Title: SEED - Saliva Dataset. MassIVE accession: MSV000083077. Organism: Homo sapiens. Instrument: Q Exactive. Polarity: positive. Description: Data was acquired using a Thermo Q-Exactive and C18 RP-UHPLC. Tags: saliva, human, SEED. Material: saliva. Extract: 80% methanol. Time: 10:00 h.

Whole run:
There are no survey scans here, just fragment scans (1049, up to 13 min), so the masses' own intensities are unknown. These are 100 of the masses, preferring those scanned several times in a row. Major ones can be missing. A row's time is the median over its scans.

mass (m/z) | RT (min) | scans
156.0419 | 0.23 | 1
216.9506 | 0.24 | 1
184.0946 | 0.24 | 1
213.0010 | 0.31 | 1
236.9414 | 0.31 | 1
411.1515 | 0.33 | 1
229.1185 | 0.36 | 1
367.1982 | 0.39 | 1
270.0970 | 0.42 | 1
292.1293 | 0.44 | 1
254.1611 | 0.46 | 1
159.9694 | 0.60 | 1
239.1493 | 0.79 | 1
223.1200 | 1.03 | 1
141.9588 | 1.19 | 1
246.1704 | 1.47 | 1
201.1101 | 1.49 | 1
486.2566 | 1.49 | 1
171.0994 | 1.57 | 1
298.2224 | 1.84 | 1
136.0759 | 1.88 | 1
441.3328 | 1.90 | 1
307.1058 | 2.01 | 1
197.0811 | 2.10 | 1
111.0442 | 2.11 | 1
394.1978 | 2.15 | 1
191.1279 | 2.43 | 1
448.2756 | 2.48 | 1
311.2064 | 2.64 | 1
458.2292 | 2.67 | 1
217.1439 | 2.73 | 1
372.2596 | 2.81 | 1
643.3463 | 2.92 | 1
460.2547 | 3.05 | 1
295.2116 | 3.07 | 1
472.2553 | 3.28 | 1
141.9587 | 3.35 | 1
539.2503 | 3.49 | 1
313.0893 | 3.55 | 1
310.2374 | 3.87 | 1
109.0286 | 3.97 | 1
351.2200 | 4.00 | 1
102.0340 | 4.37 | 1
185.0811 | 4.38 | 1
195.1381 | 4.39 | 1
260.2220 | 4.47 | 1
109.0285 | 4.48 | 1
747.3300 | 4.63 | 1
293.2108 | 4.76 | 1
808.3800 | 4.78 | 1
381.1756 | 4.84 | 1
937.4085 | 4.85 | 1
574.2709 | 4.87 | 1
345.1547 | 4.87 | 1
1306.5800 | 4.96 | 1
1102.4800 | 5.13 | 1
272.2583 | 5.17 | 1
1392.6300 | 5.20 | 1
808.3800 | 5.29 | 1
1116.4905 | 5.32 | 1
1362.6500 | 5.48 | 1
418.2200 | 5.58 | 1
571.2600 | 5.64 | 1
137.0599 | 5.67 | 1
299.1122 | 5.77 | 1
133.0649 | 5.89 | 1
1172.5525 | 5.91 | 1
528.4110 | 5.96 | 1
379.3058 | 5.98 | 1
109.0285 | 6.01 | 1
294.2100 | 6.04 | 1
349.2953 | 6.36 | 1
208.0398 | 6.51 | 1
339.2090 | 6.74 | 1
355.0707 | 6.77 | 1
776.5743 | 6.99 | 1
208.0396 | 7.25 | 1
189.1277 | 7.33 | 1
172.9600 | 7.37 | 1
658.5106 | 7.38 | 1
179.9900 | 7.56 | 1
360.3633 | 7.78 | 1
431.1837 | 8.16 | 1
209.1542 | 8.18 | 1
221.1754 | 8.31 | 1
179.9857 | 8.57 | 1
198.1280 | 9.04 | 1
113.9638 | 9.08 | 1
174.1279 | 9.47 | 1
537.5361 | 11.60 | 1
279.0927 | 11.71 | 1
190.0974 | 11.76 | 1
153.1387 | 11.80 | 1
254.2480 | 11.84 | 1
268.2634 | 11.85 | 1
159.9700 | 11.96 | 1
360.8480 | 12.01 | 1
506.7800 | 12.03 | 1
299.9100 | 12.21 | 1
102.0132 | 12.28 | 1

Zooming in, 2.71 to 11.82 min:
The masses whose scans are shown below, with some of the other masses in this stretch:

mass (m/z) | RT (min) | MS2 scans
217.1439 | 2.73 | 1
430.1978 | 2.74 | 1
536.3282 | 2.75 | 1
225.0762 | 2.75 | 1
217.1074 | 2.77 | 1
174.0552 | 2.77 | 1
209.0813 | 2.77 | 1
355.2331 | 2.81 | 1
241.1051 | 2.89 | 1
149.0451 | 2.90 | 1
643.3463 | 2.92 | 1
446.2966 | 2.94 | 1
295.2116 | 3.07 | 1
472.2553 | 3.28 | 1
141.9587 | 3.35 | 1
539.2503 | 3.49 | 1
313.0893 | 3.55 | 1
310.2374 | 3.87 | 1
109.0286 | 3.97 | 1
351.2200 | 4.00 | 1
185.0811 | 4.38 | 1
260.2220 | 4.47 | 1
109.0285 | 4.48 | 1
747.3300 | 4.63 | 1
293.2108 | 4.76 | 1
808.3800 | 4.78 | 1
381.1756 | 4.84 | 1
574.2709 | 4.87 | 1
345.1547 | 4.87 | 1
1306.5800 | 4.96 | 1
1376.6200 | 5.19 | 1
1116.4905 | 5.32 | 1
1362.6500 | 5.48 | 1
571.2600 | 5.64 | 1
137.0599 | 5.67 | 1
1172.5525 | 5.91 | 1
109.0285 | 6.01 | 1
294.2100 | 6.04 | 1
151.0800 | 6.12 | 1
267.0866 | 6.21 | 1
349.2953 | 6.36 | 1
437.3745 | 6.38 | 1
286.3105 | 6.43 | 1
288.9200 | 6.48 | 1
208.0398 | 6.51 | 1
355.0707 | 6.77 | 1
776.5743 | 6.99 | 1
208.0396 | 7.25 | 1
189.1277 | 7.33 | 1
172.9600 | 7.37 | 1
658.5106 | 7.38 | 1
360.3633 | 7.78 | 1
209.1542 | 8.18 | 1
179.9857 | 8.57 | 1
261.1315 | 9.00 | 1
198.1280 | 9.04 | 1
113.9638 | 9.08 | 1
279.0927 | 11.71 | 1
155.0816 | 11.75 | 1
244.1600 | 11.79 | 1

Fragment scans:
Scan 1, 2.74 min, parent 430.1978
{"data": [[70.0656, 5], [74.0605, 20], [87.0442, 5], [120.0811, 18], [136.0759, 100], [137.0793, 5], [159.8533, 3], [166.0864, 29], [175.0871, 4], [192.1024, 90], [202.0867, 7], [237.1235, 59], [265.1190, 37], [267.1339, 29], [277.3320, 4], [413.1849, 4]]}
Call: Likely Tyr-Thr-Phe, CC(O)C(NC(=O)C(N)Cc1ccc(O)cc1)C(=O)NC(Cc1ccccc1)C(=O)O or a close isomer (C22H27N3O6, [M+H]+). (p = 0.75). Class: Carboxylic acids and derivatives.
Peak formulas, by exact mass: m/z 70.0656 C4H8N+; m/z 74.0605 C3H8NO+; m/z 87.0442 C4H7O2+; m/z 120.0811 C8H10N+; m/z 136.0759 C8H10NO+; m/z 166.0864 C9H12NO2+; m/z 192.1024 C11H14NO2+; m/z 202.0867 C12H12NO2+; m/z 237.1235 C12H17N2O3+ loss of C10H11NO3; m/z 265.1190 C13H17N2O4+ loss of C9H11NO2; m/z 267.1339 C13H19N2O4+ loss of C9H9NO2

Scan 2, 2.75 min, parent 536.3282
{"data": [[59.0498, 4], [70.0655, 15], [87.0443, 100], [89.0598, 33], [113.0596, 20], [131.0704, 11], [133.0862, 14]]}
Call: Likely formula C22H46O13 ([M+NH4]+, ion C22H50NO13+). (p = 0.83).
Peak formulas, by exact mass: m/z 59.0498 C3H7O+; m/z 87.0443 C4H7O2+; m/z 89.0598 C4H9O2+; m/z 113.0596 C6H9O2+; m/z 131.0704 C6H11O3+; m/z 133.0862 C6H13O3+

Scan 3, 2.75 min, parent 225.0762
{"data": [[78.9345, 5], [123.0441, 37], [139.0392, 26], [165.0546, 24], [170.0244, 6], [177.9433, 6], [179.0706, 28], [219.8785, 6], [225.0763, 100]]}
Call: Likely formula C11H12O5 ([M+H]+, ion C11H13O5+). (p = 0.84).
Peak formulas, by exact mass: m/z 123.0441 C7H7O2+ loss of C4H6O3; m/z 139.0392 C7H7O3+ loss of C4H6O2; m/z 165.0546 C9H9O3+ loss of C2H4O2; m/z 179.0706 C10H11O3+ loss of CH2O2; m/z 225.0763 C11H13O5+ precursor

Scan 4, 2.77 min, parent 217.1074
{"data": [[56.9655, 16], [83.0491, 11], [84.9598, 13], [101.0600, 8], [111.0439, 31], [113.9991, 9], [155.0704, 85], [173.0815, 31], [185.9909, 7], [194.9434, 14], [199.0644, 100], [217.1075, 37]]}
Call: Composition C10H17O5+; not identified further. This scan alone may not settle the call. (p = 0.97).
Peak formulas, by exact mass: m/z 83.0491 C5H7O+ loss of C5H10O4; m/z 101.0600 C5H9O2+ loss of C5H8O3; m/z 111.0439 C6H7O2+ loss of C4H10O3; m/z 155.0704 C8H11O3+ loss of C2H6O2; m/z 173.0815 C8H13O4+ loss of C2H4O; m/z 217.1075 C10H17O5+ precursor

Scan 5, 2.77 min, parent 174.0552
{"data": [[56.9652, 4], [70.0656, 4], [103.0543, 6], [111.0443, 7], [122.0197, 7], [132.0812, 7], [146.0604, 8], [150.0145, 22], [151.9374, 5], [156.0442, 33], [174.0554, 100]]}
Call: Composition C10H8NO2+; not identified further.

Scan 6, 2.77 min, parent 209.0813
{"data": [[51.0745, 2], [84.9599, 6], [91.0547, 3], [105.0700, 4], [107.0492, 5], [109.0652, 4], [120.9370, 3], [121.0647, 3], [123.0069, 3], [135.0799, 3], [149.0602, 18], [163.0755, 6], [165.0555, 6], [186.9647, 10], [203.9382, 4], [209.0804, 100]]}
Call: Composition C11H13O4+; not identified further. (p = 1.00).
Peak formulas, by exact mass: m/z 91.0547 C7H7+ loss of C4H6O4; m/z 105.0700 C8H9+ loss of C3H4O4; m/z 107.0492 C7H7O+ loss of C4H6O3; m/z 109.0652 C7H9O+ loss of C4H4O3; m/z 121.0647 C8H9O+ loss of C3H4O3; m/z 135.0799 C9H11O+ loss of C2H2O3; m/z 149.0602 C9H9O2+ loss of C2H4O2; m/z 163.0755 C10H11O2+ loss of CH2O2; m/z 165.0555 C9H9O3+ loss of C2H4O; m/z 209.0804 C11H13O4+ precursor

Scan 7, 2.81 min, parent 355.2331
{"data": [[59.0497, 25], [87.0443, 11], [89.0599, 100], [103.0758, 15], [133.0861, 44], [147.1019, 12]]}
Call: Likely formula C16H34O8 ([M+H]+, ion C16H35O8+). (p = 0.99). Class: Organooxygen compounds.
Chance of each structure for C16H34O8 [M+H]+: COCCOCCOCCOCCOCCOCCOCCOC: 23%; COCCOCCOCCOCCOCCOCCOCCCO: 5%; none of these: 72%
Peak formulas, by exact mass: m/z 59.0497 C3H7O+; m/z 87.0443 C4H7O2+; m/z 89.0599 C4H9O2+; m/z 103.0758 C5H11O2+; m/z 133.0861 C6H13O3+; m/z 147.1019 C7H15O3+

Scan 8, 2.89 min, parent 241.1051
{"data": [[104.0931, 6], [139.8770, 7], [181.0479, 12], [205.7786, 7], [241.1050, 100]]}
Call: Tentative composition C10H18NaO5+. This scan alone may not settle the call.

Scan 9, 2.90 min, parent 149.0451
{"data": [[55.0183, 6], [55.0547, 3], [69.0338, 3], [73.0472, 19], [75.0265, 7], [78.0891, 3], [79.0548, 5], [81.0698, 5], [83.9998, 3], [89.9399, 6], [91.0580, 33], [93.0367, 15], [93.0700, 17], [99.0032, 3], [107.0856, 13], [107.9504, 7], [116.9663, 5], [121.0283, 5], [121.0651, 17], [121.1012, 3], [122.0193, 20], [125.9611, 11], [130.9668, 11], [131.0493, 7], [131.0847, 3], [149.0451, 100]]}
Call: Small ions: 79.0548 C6H7+, 69.0338 C4H5O+, 55.0183 C3H3O+.

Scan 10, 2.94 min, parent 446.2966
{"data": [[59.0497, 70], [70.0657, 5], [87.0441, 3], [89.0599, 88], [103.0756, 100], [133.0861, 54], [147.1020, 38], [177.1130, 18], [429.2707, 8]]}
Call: [M+NH4]+ of C19H40O10, probably nonaethylene glycol monomethyl ether, COCCOCCOCCOCCOCCOCCOCCOCCOCCO. (p = 0.74). Class: Organooxygen compounds.
Chance of each structure for C19H40O10 [M+NH4]+: nonaethylene glycol monomethyl ether, COCCOCCOCCOCCOCCOCCOCCOCCOCCO: 74%; none of these: 26%
Peak formulas, by exact mass: m/z 59.0497 C3H7O+; m/z 89.0599 C4H9O2+; m/z 103.0756 C5H11O2+; m/z 133.0861 C6H13O3+; m/z 147.1020 C7H15O3+; m/z 177.1130 C8H17O4+; m/z 429.2707 C19H41O10+ loss of NH3

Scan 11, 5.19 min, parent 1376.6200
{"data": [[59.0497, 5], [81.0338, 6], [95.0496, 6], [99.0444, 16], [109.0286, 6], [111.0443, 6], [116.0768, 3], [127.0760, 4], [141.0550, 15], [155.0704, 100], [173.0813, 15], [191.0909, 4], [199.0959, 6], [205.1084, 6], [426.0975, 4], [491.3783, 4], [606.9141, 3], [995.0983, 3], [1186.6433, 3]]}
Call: Small ions: 173.0813 C8H13O4+, 155.0704 C8H11O3+, 141.0550 C7H9O3+, 111.0443 C6H7O2+, 109.0286 C6H5O2+, 99.0444 C5H7O2+, 95.0496 C6H7O+, 81.0338 C5H5O+, 59.0497 C3H7O+.

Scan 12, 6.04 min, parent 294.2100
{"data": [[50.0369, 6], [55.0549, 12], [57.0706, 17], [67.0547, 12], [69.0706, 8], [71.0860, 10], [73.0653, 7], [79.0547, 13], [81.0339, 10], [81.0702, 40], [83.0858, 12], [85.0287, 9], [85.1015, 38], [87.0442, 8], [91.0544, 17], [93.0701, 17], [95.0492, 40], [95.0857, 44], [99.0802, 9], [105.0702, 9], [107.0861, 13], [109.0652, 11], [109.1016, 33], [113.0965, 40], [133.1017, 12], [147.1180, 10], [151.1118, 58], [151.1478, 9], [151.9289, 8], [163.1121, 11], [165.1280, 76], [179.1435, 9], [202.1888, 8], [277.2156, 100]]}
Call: Small ions: 93.0701 C7H9+, 91.0544 C7H7+, 87.0442 C4H7O2+, 85.1015 C6H13+, 85.0287 C4H5O2+, 83.0858 C6H11+, 81.0702 C6H9+, 81.0339 C5H5O+, 79.0547 C6H7+, 73.0653 C4H9O+, 71.0860 C5H11+, 69.0706 C5H9+, 67.0547 C5H7+, 55.0549 C4H7+. Commonly read as 91.0544 (benzyl or tropylium), though other structures fit.

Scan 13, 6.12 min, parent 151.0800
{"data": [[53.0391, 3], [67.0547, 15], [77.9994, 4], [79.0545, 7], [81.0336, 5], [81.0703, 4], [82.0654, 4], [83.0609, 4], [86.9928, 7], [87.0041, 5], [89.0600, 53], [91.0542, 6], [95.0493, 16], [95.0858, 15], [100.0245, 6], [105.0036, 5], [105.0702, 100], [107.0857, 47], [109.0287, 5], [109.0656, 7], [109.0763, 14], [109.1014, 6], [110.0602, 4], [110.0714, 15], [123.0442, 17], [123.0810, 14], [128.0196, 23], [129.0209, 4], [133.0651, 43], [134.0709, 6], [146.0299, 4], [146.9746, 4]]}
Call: Small ions: 89.0600 C4H9O2+. Commonly read as 89.0600 (polyethylene glycol unit), though other structures fit.

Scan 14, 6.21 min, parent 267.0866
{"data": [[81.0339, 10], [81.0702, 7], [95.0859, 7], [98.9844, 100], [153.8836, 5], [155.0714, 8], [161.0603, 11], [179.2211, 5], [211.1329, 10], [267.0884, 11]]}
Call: Tentative composition C13H15O6+. This spectrum alone may not be enough to confirm it. Some main peaks are unassigned, so the spectrum may be mixed.

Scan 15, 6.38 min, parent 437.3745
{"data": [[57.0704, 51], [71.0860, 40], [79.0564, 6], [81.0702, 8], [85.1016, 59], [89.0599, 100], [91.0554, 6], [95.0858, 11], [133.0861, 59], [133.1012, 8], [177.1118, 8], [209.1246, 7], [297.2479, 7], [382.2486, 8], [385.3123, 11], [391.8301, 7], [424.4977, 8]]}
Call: Small ions: 133.1012 C10H13+, 133.0861 C6H13O3+, 95.0858 C7H11+, 89.0599 C4H9O2+, 85.1016 C6H13+, 81.0702 C6H9+, 71.0860 C5H11+, 57.0704 C4H9+. Commonly read as 133.0861 (polyethylene glycol unit), 89.0599 (polyethylene glycol unit), though other structures fit.

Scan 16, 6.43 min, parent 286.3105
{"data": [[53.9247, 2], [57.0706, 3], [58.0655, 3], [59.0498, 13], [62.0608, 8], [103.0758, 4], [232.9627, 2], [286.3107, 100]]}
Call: Likely formula C18H39NO ([M+H]+, ion C18H40NO+). (p = 0.86).
Peak formulas, by exact mass: m/z 57.0706 C4H9+; m/z 58.0655 C3H8N+; m/z 59.0498 C3H7O+; m/z 62.0608 C2H8NO+; m/z 286.3107 C18H40NO+ precursor

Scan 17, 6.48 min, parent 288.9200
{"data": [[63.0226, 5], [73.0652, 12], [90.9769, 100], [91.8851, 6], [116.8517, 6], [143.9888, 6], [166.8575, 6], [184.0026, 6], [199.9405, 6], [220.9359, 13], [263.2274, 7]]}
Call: Likely inorganic or metal-containing ion. (p = 0.65)

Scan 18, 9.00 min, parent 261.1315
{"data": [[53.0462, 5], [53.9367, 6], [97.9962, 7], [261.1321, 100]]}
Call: Tentative composition C10H22NaO6+. This ion alone may not settle the call.

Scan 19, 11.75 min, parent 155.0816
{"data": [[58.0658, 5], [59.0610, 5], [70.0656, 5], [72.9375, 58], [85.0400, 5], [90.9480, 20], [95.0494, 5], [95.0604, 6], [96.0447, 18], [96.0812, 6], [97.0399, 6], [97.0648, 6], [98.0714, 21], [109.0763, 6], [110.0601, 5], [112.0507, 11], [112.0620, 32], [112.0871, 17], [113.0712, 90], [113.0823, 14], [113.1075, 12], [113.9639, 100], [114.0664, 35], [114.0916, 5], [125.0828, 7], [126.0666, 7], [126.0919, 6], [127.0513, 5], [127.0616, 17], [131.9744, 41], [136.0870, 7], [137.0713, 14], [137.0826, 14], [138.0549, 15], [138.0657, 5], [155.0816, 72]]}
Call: Composition C7H11N2O2+; not identified further.

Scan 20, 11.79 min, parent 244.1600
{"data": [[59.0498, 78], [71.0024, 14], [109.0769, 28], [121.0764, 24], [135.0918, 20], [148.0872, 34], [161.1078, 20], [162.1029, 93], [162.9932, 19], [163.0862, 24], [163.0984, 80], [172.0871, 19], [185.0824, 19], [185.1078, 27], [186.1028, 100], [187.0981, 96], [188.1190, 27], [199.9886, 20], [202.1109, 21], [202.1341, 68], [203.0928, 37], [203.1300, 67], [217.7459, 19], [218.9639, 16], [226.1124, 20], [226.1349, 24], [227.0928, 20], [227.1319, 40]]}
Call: Unknown.

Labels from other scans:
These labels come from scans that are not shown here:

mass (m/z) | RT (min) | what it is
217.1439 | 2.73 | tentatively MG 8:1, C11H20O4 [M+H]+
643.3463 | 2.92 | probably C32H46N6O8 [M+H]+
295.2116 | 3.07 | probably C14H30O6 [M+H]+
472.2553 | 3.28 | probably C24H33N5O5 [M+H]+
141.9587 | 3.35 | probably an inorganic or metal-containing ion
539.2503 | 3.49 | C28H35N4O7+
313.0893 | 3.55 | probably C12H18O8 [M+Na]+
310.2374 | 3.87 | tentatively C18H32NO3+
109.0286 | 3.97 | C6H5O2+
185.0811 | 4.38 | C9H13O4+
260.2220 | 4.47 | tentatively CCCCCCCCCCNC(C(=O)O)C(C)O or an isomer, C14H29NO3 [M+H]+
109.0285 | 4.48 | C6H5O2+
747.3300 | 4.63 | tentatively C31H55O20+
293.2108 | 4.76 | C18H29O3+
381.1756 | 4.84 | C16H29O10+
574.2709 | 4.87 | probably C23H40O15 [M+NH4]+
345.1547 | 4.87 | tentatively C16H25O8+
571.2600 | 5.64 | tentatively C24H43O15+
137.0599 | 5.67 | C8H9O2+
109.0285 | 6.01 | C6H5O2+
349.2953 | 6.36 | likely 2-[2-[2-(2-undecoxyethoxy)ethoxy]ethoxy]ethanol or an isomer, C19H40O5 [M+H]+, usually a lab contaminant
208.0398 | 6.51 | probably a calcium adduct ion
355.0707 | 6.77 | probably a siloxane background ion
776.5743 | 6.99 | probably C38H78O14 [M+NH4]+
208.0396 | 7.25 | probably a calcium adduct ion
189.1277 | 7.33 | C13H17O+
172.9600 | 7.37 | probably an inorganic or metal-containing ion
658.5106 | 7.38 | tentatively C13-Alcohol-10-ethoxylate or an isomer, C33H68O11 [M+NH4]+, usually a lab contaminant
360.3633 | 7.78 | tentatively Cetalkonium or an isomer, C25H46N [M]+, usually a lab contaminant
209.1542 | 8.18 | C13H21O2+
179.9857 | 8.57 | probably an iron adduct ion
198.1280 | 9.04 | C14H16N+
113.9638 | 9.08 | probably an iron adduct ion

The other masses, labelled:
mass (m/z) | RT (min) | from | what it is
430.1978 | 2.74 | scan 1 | likely Tyr-Thr-Phe or an isomer, C22H27N3O6 [M+H]+
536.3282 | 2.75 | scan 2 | probably C22H46O13 [M+NH4]+
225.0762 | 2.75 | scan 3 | probably C11H12O5 [M+H]+
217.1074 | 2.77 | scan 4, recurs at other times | probably C10H17O5+ (perhaps background, or a peak's tail)
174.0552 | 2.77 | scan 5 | probably C10H8NO2+
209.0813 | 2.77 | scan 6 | C11H13O4+
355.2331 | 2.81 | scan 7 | probably C16H34O8 [M+H]+
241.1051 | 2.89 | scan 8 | tentatively C10H18NaO5+
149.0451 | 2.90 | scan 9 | no label
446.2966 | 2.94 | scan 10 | likely nonaethylene glycol monomethyl ether, C19H40O10 [M+NH4]+, usually a lab contaminant
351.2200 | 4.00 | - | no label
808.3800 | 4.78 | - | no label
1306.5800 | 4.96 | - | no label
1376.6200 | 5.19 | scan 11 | no label
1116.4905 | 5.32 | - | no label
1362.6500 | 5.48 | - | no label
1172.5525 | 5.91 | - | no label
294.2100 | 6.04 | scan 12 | no label
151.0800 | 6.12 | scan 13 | no label
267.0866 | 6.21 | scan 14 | tentatively C13H15O6+ (the spectrum may be mixed)
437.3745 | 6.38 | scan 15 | no label
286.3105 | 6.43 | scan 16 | probably C18H39NO [M+H]+
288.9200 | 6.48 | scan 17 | probably an inorganic or metal-containing ion
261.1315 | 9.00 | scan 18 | tentatively C10H22NaO6+
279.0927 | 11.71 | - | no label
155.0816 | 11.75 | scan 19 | probably C7H11N2O2+
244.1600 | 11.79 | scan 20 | no label